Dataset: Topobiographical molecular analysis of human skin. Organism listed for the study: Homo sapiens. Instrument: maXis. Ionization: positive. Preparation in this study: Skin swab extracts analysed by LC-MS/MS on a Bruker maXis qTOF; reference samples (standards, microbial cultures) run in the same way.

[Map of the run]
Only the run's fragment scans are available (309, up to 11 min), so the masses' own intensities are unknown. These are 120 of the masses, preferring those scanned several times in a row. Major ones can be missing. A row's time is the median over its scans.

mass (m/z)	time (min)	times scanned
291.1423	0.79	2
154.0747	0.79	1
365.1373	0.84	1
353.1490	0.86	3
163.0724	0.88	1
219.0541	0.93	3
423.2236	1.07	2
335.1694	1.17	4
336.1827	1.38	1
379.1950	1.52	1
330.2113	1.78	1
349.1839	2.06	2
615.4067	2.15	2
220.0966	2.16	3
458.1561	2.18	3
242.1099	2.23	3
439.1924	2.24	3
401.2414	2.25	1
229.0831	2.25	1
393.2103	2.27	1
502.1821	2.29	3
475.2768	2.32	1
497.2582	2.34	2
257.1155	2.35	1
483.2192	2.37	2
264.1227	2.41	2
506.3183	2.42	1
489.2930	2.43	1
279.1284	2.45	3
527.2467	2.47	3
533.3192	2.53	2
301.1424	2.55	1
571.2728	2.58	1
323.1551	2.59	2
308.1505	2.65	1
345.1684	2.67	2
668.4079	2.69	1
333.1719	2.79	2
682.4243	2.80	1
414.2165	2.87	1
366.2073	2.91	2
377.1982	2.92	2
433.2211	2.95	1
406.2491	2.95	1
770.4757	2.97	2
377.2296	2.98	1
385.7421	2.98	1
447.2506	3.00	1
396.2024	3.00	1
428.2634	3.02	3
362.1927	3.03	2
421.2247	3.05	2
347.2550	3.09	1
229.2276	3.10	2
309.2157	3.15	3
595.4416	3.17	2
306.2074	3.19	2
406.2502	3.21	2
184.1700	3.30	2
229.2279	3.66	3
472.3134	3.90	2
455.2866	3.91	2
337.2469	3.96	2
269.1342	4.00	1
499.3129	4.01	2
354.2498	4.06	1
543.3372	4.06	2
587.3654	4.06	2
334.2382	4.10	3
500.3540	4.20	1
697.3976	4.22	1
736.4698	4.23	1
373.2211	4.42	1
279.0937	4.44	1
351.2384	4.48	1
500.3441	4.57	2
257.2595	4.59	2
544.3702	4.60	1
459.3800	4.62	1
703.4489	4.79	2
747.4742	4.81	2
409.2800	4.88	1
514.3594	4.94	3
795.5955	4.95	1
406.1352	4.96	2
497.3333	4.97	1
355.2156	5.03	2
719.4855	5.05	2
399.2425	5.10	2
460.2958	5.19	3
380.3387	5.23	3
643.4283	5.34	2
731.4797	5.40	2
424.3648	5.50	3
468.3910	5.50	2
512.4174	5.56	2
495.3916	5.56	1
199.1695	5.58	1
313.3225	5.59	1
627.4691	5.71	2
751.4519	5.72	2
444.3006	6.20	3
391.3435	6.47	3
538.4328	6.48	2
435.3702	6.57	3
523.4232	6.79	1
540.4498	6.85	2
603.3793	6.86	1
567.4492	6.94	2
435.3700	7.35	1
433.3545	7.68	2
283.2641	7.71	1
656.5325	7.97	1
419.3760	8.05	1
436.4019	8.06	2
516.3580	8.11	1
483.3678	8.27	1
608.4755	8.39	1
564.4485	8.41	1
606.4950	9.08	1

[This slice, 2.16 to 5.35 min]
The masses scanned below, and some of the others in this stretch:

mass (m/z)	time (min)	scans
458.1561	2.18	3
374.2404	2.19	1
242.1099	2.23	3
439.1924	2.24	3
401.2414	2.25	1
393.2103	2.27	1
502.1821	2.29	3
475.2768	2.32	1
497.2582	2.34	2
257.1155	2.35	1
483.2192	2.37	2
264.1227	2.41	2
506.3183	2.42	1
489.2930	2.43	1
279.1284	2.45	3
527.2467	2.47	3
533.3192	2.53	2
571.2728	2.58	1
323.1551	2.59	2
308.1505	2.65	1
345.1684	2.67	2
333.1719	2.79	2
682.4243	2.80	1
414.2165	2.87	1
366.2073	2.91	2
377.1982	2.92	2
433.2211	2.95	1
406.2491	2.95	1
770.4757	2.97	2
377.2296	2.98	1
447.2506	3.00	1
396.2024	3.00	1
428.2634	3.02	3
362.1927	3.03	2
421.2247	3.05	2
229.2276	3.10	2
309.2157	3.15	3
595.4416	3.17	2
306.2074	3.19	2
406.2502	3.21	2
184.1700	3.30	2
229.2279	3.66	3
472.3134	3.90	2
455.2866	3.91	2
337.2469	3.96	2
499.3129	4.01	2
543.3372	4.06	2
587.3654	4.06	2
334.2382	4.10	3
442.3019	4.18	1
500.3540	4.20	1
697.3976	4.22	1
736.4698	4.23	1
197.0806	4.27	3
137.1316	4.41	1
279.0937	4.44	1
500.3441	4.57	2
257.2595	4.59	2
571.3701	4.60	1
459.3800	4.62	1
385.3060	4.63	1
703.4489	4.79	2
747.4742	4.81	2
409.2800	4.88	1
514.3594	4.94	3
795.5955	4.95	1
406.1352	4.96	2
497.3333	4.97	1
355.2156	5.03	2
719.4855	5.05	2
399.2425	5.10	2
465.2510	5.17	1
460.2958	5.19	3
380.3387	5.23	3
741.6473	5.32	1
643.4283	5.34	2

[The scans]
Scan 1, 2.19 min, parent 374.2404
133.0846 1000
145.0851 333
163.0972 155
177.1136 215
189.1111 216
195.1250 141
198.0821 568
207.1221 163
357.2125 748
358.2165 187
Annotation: Tentative composition C15H36NO9+. This spectrum alone may not be enough to confirm it. (p = 0.53).
Peaks:
- 133.0846: C6H13O3+
- 145.0851: C7H13O3+
- 163.0972: C7H15O4+
- 189.1111: C9H17O4+
- 357.2125: C15H33O9+ loss of NH3

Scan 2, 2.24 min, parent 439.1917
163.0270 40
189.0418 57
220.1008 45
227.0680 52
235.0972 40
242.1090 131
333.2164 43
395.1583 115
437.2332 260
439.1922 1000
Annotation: Tentative composition C17H36KO10+. Another ion of the same compound would help confirm this.

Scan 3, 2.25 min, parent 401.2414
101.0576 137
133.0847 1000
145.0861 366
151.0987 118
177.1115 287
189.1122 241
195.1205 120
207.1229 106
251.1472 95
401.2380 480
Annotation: Ion C17H37O10+, likely [M+H]+ of C17H36O10; structure open. (p = 0.96).
Peaks:
- 101.0576: C5H9O2+
- 133.0847: C6H13O3+
- 145.0861: C7H13O3+
- 189.1122: C9H17O4+
- 195.1205: C8H19O5+
- 207.1229: C9H19O5+
- 251.1472: C11H23O6+
- 401.2380: C17H37O10+ (precursor)

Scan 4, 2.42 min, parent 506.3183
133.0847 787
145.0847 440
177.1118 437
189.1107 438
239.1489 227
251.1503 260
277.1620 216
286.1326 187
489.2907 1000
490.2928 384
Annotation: Tentative composition C21H48NO12+. Another ion of the same compound would help confirm this. (p = 0.74).
Peaks:
- 133.0847: C6H13O3+
- 145.0847: C7H13O3+
- 189.1107: C9H17O4+
- 239.1489: C10H23O6+
- 277.1620: C13H25O6+
- 489.2907: C21H45O12+ loss of NH3

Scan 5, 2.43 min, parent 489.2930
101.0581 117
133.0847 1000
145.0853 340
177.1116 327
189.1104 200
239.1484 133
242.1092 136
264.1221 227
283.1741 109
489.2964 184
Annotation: Ion C21H45O12+, likely [M+H]+ of C21H44O12; structure open. (p = 0.89).
Peaks:
- 101.0581: C5H9O2+
- 133.0847: C6H13O3+
- 145.0853: C7H13O3+
- 189.1104: C9H17O4+
- 239.1484: C10H23O6+
- 283.1741: C12H27O7+

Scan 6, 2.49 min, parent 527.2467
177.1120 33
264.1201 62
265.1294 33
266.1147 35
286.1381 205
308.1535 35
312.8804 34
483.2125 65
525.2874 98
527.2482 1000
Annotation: Elutes with scan 5, and the two masses fit one molecule, C21H44O12, as [M+H]+ there and [M+K]+ here. So this ion is probably C21H44KO12+.
Peaks:
- 265.1294: C11H21O7+
- 483.2125: C19H40KO11+ loss of C2H4O
- 527.2482: C21H44KO12+ (precursor)

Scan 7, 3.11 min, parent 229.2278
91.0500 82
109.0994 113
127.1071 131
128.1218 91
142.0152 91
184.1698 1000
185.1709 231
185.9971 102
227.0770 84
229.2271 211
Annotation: Tentative composition C13H29N2O+. This spectrum alone may not be enough to confirm it. (p = 0.55).
Peaks:
- 109.0994: C8H13+
- 184.1698: C11H22NO+ loss of C2H7N
- 229.2271: C13H29N2O+ (precursor)
Candidates for C13H28N2O [M+H]+, with the chance of each:
- N-[3-(dimethylamino)propyl]octanamide, CCCCCCCC(=O)NCCCN(C)C: 34%
- other: 66%

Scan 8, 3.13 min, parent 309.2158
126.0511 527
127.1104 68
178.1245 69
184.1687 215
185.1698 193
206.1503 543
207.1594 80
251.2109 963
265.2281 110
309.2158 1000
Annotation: Tentatively carboxymethyl-dimethyl-[3-(octanoylamino)propyl]azanium, CCCCCCCC(=O)NCCC[N+](C)(C)CC(=O)[O-] (C15H30N2O3, [M+Na]+). (p = 0.68). Class: Carboxylic acids and derivatives.
Peaks:
- 126.0511: C4H9NNaO2+
- 127.1104: C8H15O+
- 184.1687: C11H22NO+
- 206.1503: C11H21NNaO+
- 309.2158: C15H30N2NaO3+ (precursor)
Candidates for C15H30N2O3 [M+Na]+, with the chance of each:
- carboxymethyl-dimethyl-[3-(octanoylamino)propyl]azanium, CCCCCCCC(=O)NCCC[N+](C)(C)CC(=O)[O-]: 68%
- other: 32%

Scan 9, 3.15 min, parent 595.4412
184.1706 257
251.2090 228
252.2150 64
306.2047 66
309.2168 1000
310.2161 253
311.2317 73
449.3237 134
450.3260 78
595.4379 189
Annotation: Elutes with scan 8, and the two masses fit one molecule, C15H30N2O3, as [M+Na]+ there and [2M+Na]+ here. Tentatively carboxymethyl-dimethyl-[3-(octanoylamino)propyl]azanium, CCCCCCCC(=O)NCCC[N+](C)(C)CC(=O)[O-] (C15H30N2O3, [2M+Na]+). (p = 0.65). Class: Carboxylic acids and derivatives. Another ion of the same compound would help confirm this.
Peaks:
- 184.1706: C11H22NO+
- 450.3260: C23H45N3NaO4+
- 595.4379: C30H60N4NaO6+ (precursor)

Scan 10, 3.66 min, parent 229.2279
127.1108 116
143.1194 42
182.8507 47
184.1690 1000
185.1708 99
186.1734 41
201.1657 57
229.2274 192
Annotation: Ion C13H29N2O+, likely [M+H]+ of C13H28N2O; structure open. (p = 0.97).
Peaks:
- 127.1108: C8H15O+
- 184.1690: C11H22NO+ loss of C2H7N
- 229.2274: C13H29N2O+ (precursor)
Candidates for C13H28N2O [M+H]+, with the chance of each:
- N-[3-(dimethylamino)propyl]octanamide, CCCCCCCC(=O)NCCCN(C)C: 54%
- other: 46%

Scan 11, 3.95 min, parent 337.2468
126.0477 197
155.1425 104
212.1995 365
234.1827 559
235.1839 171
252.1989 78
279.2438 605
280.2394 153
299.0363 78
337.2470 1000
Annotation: Tentatively 2-[3-(decanoylamino)propyl-dimethylazaniumyl]acetate, CCCCCCCCCC(=O)NCCC[N+](C)(C)CC(=O)[O-] (C17H34N2O3, [M+Na]+). (p = 0.69).
Peaks:
- 155.1425: C10H19O+
- 212.1995: C13H26NO+
- 279.2438: C17H31N2O+
- 337.2470: C17H34N2NaO3+ (precursor)
Candidates for C17H34N2O3 [M+Na]+, with the chance of each:
- 2-[3-(decanoylamino)propyl-dimethylazaniumyl]acetate, CCCCCCCCCC(=O)NCCC[N+](C)(C)CC(=O)[O-]: 69%
- other: 31%

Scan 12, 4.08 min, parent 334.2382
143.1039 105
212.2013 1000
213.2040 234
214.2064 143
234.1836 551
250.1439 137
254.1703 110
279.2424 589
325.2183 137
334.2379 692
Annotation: Tentative composition C20H32NO3+. (p = 0.57).
Peaks:
- 212.2013: C13H26NO+
- 234.1836: C15H24NO+
- 250.1439: C14H20NO3+ loss of C6H12
- 334.2379: C20H32NO3+ (precursor)

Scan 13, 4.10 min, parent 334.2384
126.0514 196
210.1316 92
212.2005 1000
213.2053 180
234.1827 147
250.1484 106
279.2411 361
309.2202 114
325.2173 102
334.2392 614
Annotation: Tentative composition C20H32NO3+. (p = 0.54).
Peaks:
- 212.2005: C13H26NO+
- 234.1827: C15H24NO+
- 334.2392: C20H32NO3+ (precursor)

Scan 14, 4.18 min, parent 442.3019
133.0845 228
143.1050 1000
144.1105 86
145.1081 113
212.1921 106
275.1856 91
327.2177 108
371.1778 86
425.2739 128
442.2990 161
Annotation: [M+NH4]+ of C20H40O9, probably CCCCCC(=O)OCCOCCOCCOCCOCCOCCOCCO. (p = 0.71). Class: Fatty Acyls.
Peaks:
- 133.0845: C6H13O3+ (piece *CCOCCOCCO)
- 143.1050: C8H15O2+ (piece *CCOC(=O)CCCCC)
- 327.2177: C18H31O5+
- 425.2739: C20H41O9+ loss of NH3
- 442.2990: C20H44NO9+ (precursor)
Candidates for C20H40O9 [M+NH4]+, with the chance of each:
- CCCCCC(=O)OCCOCCOCCOCCOCCOCCOCCO: 71%
- other: 29%

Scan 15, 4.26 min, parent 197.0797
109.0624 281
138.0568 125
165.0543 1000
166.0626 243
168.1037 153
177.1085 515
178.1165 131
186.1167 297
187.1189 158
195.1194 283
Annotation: Tentative composition C10H13O4+. Much of the strong signal is not assigned to this ion.

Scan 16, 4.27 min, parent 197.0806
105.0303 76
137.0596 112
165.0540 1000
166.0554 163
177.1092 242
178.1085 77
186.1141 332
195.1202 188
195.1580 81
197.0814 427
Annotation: Tentative composition C10H13O4+. (p = 0.85).
Peaks:
- 137.0596: C8H9O2+ loss of C2H4O2
- 165.0540: C9H9O3+ loss of CH4O
- 197.0814: C10H13O4+ (precursor)
Candidates for C10H12O4 [M+H]+, with the chance of each:
- Methyl beta-orcinolcarboxylate, COC(=O)c1c(C)cc(O)c(C)c1O: 8%
- methyl 4,6-dihydroxy-2,3-dimethylbenzoate, COC(=O)c1c(O)cc(O)c(C)c1C: 4%
- Sparassol, COC(=O)c1c(C)cc(OC)cc1O: 3%
- other: 85%

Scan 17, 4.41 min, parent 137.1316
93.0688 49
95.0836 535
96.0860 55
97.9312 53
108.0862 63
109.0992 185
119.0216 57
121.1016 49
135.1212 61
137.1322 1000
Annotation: Ion formula C10H17+; adduct and structure open. (p = 0.91).
Peaks:
- 93.0688: C7H9+ loss of C3H8
- 95.0836: C7H11+ loss of C3H6
- 109.0992: C8H13+ loss of C2H4
- 121.1016: C9H13+ loss of CH4
- 137.1322: C10H17+ (precursor)

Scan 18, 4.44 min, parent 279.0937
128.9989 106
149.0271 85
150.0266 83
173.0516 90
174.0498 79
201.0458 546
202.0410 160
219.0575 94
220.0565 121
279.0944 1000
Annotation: Best structure, with high confidence: Triphenylphosphine oxide, O=P(c1ccccc1)(c1ccccc1)c1ccccc1 (C18H15OP, [M+H]+).

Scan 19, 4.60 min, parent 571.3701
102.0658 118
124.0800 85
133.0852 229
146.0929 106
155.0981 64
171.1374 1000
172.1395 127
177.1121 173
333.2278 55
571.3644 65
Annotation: Tentative composition C27H55O12+. (p = 0.58).
Peaks:
- 133.0852: C6H13O3+
- 171.1374: C10H19O2+
- 333.2278: C17H33O6+
- 571.3644: C27H55O12+ (precursor)
Candidates for C27H54O12 [M+H]+, with the chance of each:
- CCCCCCCC(=O)OCCOCCOCCOCCOCC(O)COCCOCCOCCOCCO: 8%
- CCCCCCCC(=O)OCCOCCOCCOCCOCCOCCOCCOCCOCC(O)CO: 7%
- other: 85%

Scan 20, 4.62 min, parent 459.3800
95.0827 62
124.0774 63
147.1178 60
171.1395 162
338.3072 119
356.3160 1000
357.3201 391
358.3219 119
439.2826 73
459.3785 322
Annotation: Tentatively CCCCCCCCC(O)C(O)CCCCCCCC(=O)NCCC[N+](C)(C)CC(=O)[O-] or a related isomer (C25H50N2O5, [M+H]+). (p = 0.51).
Peaks:
- 147.1178: C11H15+
- 338.3072: C21H40NO2+
- 356.3160: C21H42NO3+
- 459.3785: C25H51N2O5+ (precursor)

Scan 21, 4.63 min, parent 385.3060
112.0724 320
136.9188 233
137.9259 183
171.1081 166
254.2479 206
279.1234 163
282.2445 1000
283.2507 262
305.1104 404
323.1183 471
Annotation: Tentative composition C21H41N2O4+. Much of the strong signal is not assigned to this ion.

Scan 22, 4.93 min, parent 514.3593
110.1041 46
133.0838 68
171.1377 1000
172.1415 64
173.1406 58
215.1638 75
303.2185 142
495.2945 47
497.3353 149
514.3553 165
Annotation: Ion C24H52NO10+, likely [M+NH4]+ of C24H48O10; structure open. (p = 0.90). Class: Fatty Acyls.
Peaks:
- 133.0838: C6H13O3+
- 171.1377: C10H19O2+
- 215.1638: C12H23O3+
- 514.3553: C24H52NO10+ (precursor)
Candidates for C24H48O10 [M+NH4]+, with the chance of each:
- CCCCCCCC(=O)OCCOCCOCCOCCOCCOCCOCCOCCO: 42%
- CCCCC(CC)C(=O)OCCOCCOCCOCCOCCOCCOCCOCCO: 23%
- other: 35%

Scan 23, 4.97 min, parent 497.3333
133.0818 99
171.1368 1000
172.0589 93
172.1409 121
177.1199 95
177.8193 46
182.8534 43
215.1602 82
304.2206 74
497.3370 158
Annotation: Appears at about the same time as scan 22, and the two masses fit one molecule, C24H48O10, as [M+NH4]+ there and [M+H]+ here. That would make the ion C24H49O10+.
Peaks:
- 171.1368: C10H19O2+
Candidates for C24H48O10 [M+H]+, with the chance of each:
- CCCCCCCC(=O)OCCOCCOCCOCCOCCOCCOCCOCCO: 45%
- CCCCC(CC)C(=O)OCCOCCOCCOCCOCCOCCOCCOCCO: 8%
- other: 47%

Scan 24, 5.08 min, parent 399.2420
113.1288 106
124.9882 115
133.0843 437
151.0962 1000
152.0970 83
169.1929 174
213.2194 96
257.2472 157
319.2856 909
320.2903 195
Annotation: Tentatively 2-[2-(2-dodecoxyethoxy)ethoxy]ethyl hydrogen sulfate, CCCCCCCCCCCCOCCOCCOCCOS(=O)(=O)O or a related isomer (C18H38O7S, [M+H]+). (p = 0.52).
Peaks:
- 124.9882: C2H5O4S+
- 133.0843: C6H13O3+
- 151.0962: C6H15O4+
- 169.1929: C12H25+
- 213.2194: C14H29O+
- 257.2472: C16H33O2+
- 319.2856: C18H39O4+ loss of SO3

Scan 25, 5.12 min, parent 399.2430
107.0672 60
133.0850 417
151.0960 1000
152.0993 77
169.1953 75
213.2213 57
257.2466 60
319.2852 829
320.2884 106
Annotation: Tentatively 2-[2-(2-dodecoxyethoxy)ethoxy]ethyl hydrogen sulfate, CCCCCCCCCCCCOCCOCCOCCOS(=O)(=O)O or a related isomer (C18H38O7S, [M+H]+). (p = 0.54). Class: Organic sulfuric acids and derivatives.
Peaks:
- 133.0850: C6H13O3+
- 151.0960: C6H15O4+
- 169.1953: C12H25+
- 213.2213: C14H29O+
- 257.2466: C16H33O2+
- 319.2852: C18H39O4+ loss of SO3

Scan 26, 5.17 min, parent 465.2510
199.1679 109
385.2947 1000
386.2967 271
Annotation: Ion C20H42NaO8S+, likely [M+Na]+ of C20H42O8S; structure open. (p = 0.74).
Peaks:
- 199.1679: C12H23O2+
- 385.2947: C20H42NaO5+ loss of SO3
Candidates for C20H42O8S [M+Na]+, with the chance of each:
- CCCCCCCCCCCCOCCOCCOCCOCCOS(=O)(=O)O: 37%
- other: 63%

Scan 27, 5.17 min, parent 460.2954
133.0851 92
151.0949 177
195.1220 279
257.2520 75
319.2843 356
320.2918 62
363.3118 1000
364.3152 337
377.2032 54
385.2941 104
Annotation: Appears at about the same time as scan 26, and together they fit one molecule, C20H42O8S, as [M+Na]+ there and [M+NH4]+ here. Tentatively CCCCCCCCCCCCOCCOCCOCCOCCOS(=O)(=O)O or a related isomer (C20H42O8S, [M+NH4]+). (p = 0.59). Class: Organic sulfuric acids and derivatives.
Peaks:
- 133.0851: C6H13O3+
- 151.0949: C6H15O4+
- 195.1220: C8H19O5+
- 319.2843: C18H39O4+
- 363.3118: C20H43O5+ loss of H3NO3S

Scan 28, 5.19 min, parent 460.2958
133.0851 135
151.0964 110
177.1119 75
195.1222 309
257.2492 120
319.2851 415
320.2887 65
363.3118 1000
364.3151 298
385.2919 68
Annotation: Appears at about the same time as scan 26, and the two masses fit one molecule, C20H42O8S, as [M+Na]+ there and [M+NH4]+ here. Tentatively CCCCCCCCCCCCOCCOCCOCCOCCOS(=O)(=O)O or a related isomer (C20H42O8S, [M+NH4]+). (p = 0.59). Class: Organic sulfuric acids and derivatives. A better scan would help confirm this.
Peaks:
- 133.0851: C6H13O3+
- 151.0964: C6H15O4+
- 195.1222: C8H19O5+
- 319.2851: C18H39O4+
- 363.3118: C20H43O5+ loss of H3NO3S

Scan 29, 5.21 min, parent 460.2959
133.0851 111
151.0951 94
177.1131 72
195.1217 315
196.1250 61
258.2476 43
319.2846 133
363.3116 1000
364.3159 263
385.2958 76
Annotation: Comes out with scan 26, and together they fit one molecule, C20H42O8S, as [M+Na]+ there and [M+NH4]+ here. Tentatively CCCCCCCCCCCCOCCOCCOCCOCCOS(=O)(=O)O or a related isomer (C20H42O8S, [M+NH4]+). (p = 0.61). Class: Organic sulfuric acids and derivatives.
Peaks:
- 133.0851: C6H13O3+
- 151.0951: C6H15O4+
- 195.1217: C8H19O5+
- 319.2846: C18H39O4+
- 363.3116: C20H43O5+ loss of H3NO3S

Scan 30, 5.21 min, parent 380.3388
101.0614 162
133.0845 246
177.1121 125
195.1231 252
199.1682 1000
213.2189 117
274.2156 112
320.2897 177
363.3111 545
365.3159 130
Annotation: Tentatively 3,6,9,12-Tetraoxatetracosan-1-ol, CCCCCCCCCCCCOCCOCCOCCOCCO or a related isomer (C20H42O5, [M+NH4]+). (p = 0.54).
Peaks:
- 195.1231: C8H19O5+
- 199.1682: C12H23O2+
- 363.3111: C20H43O5+ loss of NH3

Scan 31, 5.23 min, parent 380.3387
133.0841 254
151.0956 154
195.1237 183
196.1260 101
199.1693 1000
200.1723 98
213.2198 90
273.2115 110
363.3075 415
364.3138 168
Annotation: Tentatively 3,6,9,12-Tetraoxatetracosan-1-ol, CCCCCCCCCCCCOCCOCCOCCOCCO or a related isomer (C20H42O5, [M+NH4]+). (p = 0.63).
Peaks:
- 151.0956: C6H15O4+
- 199.1693: C12H23O2+
- 363.3075: C20H43O5+ loss of NH3

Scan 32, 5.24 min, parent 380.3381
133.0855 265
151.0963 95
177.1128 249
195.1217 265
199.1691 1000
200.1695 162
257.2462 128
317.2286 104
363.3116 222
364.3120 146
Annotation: Tentatively 3,6,9,12-Tetraoxatetracosan-1-ol, CCCCCCCCCCCCOCCOCCOCCOCCO or a related isomer (C20H42O5, [M+NH4]+). (p = 0.63).
Peaks:
- 151.0963: C6H15O4+
- 195.1217: C8H19O5+
- 199.1691: C12H23O2+
- 363.3116: C20H43O5+ loss of NH3

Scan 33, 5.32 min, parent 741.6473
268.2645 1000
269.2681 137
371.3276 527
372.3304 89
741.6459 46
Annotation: Tentative composition C42H85N4O6+. (p = 0.81).
Peaks:
- 268.2645: C17H34NO+
- 741.6459: C42H85N4O6+ (precursor)

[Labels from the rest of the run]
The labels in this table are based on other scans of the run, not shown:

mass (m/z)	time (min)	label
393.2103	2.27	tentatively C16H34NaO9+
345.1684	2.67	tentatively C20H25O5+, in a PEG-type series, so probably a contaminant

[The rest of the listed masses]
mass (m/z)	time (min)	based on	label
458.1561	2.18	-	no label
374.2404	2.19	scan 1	tentatively C15H36NO9+
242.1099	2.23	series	probably an ethoxylated polymer, one of a series 44.026 Da apart in neutral mass
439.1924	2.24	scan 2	tentatively C17H36KO10+, in a PEG-type series, so probably a contaminant
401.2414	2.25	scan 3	probably C17H36O10 [M+H]+
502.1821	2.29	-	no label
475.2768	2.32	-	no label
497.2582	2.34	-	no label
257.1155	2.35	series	probably an ethoxylated polymer, one of a series 44.026 Da apart in neutral mass
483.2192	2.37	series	probably an ethoxylated polymer, one of a series 44.026 Da apart in neutral mass
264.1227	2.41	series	probably an ethoxylated polymer, one of a series 44.026 Da apart in neutral mass
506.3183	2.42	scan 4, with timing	probably [M+NH4]+ of the molecule that gives 489.2930 (C21H44O12)
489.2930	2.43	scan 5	probably C21H44O12 [M+H]+
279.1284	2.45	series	probably an ethoxylated polymer, one of a series 44.026 Da apart in neutral mass
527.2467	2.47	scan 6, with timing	probably [M+K]+ of the molecule that gives 489.2930 (C21H44O12)
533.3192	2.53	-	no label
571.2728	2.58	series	probably an ethoxylated polymer, one of a series 44.026 Da apart in neutral mass
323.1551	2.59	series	probably an ethoxylated polymer, one of a series 44.026 Da apart in neutral mass
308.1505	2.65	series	probably an ethoxylated polymer, one of a series 44.026 Da apart in neutral mass
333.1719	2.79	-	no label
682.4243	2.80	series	probably an ethoxylated polymer, one of a series 44.026 Da apart in neutral mass
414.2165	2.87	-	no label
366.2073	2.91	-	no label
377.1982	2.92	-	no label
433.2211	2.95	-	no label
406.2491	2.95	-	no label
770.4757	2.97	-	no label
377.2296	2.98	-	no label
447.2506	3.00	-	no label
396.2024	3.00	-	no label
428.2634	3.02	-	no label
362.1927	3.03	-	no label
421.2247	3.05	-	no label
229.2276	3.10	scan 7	tentatively C13H29N2O+
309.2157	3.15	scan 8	tentatively carboxymethyl-dimethyl-[3-(octanoylamino)propyl]azanium, C15H30N2O3 [M+Na]+, usually a lab contaminant
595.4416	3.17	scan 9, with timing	probably [2M+Na]+ of the molecule that gives 309.2157 (C15H30N2O3), usually a lab contaminant
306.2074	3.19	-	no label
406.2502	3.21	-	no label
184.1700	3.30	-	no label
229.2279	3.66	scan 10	probably C13H28N2O [M+H]+
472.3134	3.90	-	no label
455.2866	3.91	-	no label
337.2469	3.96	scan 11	tentatively 2-[3-(decanoylamino)propyl-dimethylazaniumyl]acetate, C17H34N2O3 [M+Na]+, usually a lab contaminant
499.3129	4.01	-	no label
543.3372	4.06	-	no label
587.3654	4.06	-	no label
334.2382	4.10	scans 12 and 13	tentatively C20H32NO3+
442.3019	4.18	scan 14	likely CCCCCC(=O)OCCOCCOCCOCCOCCOCCOCCO, C20H40O9 [M+NH4]+, usually a lab contaminant
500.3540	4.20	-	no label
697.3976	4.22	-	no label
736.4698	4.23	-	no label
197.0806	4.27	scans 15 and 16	tentatively C10H13O4+ (the spectrum may be mixed)
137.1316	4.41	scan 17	C10H17+
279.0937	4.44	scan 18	likely Triphenylphosphine oxide, C18H15OP [M+H]+, usually a lab contaminant
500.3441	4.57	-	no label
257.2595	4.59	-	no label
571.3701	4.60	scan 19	tentatively C27H55O12+
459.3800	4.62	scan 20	tentatively CCCCCCCCC(O)C(O)CCCCCCCC(=O)NCCC[N+](C)(C)CC(=O)[O-] or an isomer, C25H50N2O5 [M+H]+
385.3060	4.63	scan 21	tentatively C21H41N2O4+ (the spectrum may be mixed)
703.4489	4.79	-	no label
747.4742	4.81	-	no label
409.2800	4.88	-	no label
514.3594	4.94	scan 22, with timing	probably [M+NH4]+ of the molecule that gives 497.3333 (C24H48O10)
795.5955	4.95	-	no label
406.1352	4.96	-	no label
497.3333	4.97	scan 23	probably C24H48O10 [M+H]+
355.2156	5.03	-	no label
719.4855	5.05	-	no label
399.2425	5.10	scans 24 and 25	tentatively 2-[2-(2-dodecoxyethoxy)ethoxy]ethyl hydrogen sulfate or an isomer, C18H38O7S [M+H]+, usually a lab contaminant
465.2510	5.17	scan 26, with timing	probably [M+Na]+ of the molecule that gives 460.2958 (tentatively CCCCCCCCCCCCOCCOCCOCCOCCOS(=O)(=O)O or an isomer), usually a lab contaminant
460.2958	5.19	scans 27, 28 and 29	tentatively CCCCCCCCCCCCOCCOCCOCCOCCOS(=O)(=O)O or an isomer, C20H42O8S [M+NH4]+, usually a lab contaminant
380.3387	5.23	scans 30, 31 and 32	tentatively 3,6,9,12-Tetraoxatetracosan-1-ol or an isomer, C20H42O5 [M+NH4]+, usually a lab contaminant
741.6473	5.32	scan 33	tentatively C42H85N4O6+
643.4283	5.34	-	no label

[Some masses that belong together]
- At 2.43 min, 3 masses probably come from one molecule, C21H44O12: 489.2930 [M+H]+, 506.3183 [M+NH4]+ and 527.2467 [M+K]+.
- At 3.15 min, 2 masses probably come from one molecule, tentatively carboxymethyl-dimethyl-[3-(octanoylamino)propyl]azanium (C15H30N2O3), usually a lab contaminant: 309.2157 [M+Na]+ and 595.4416 [2M+Na]+.
- At 4.97 min, 2 masses probably come from one molecule, C24H48O10: 497.3333 [M+H]+ and 514.3594 [M+NH4]+.
- At 5.19 min, 2 masses probably come from one molecule, tentatively CCCCCCCCCCCCOCCOCCOCCOCCOS(=O)(=O)O or an isomer (C20H42O8S), usually a lab contaminant: 460.2958 [M+NH4]+ and 465.2510 [M+Na]+.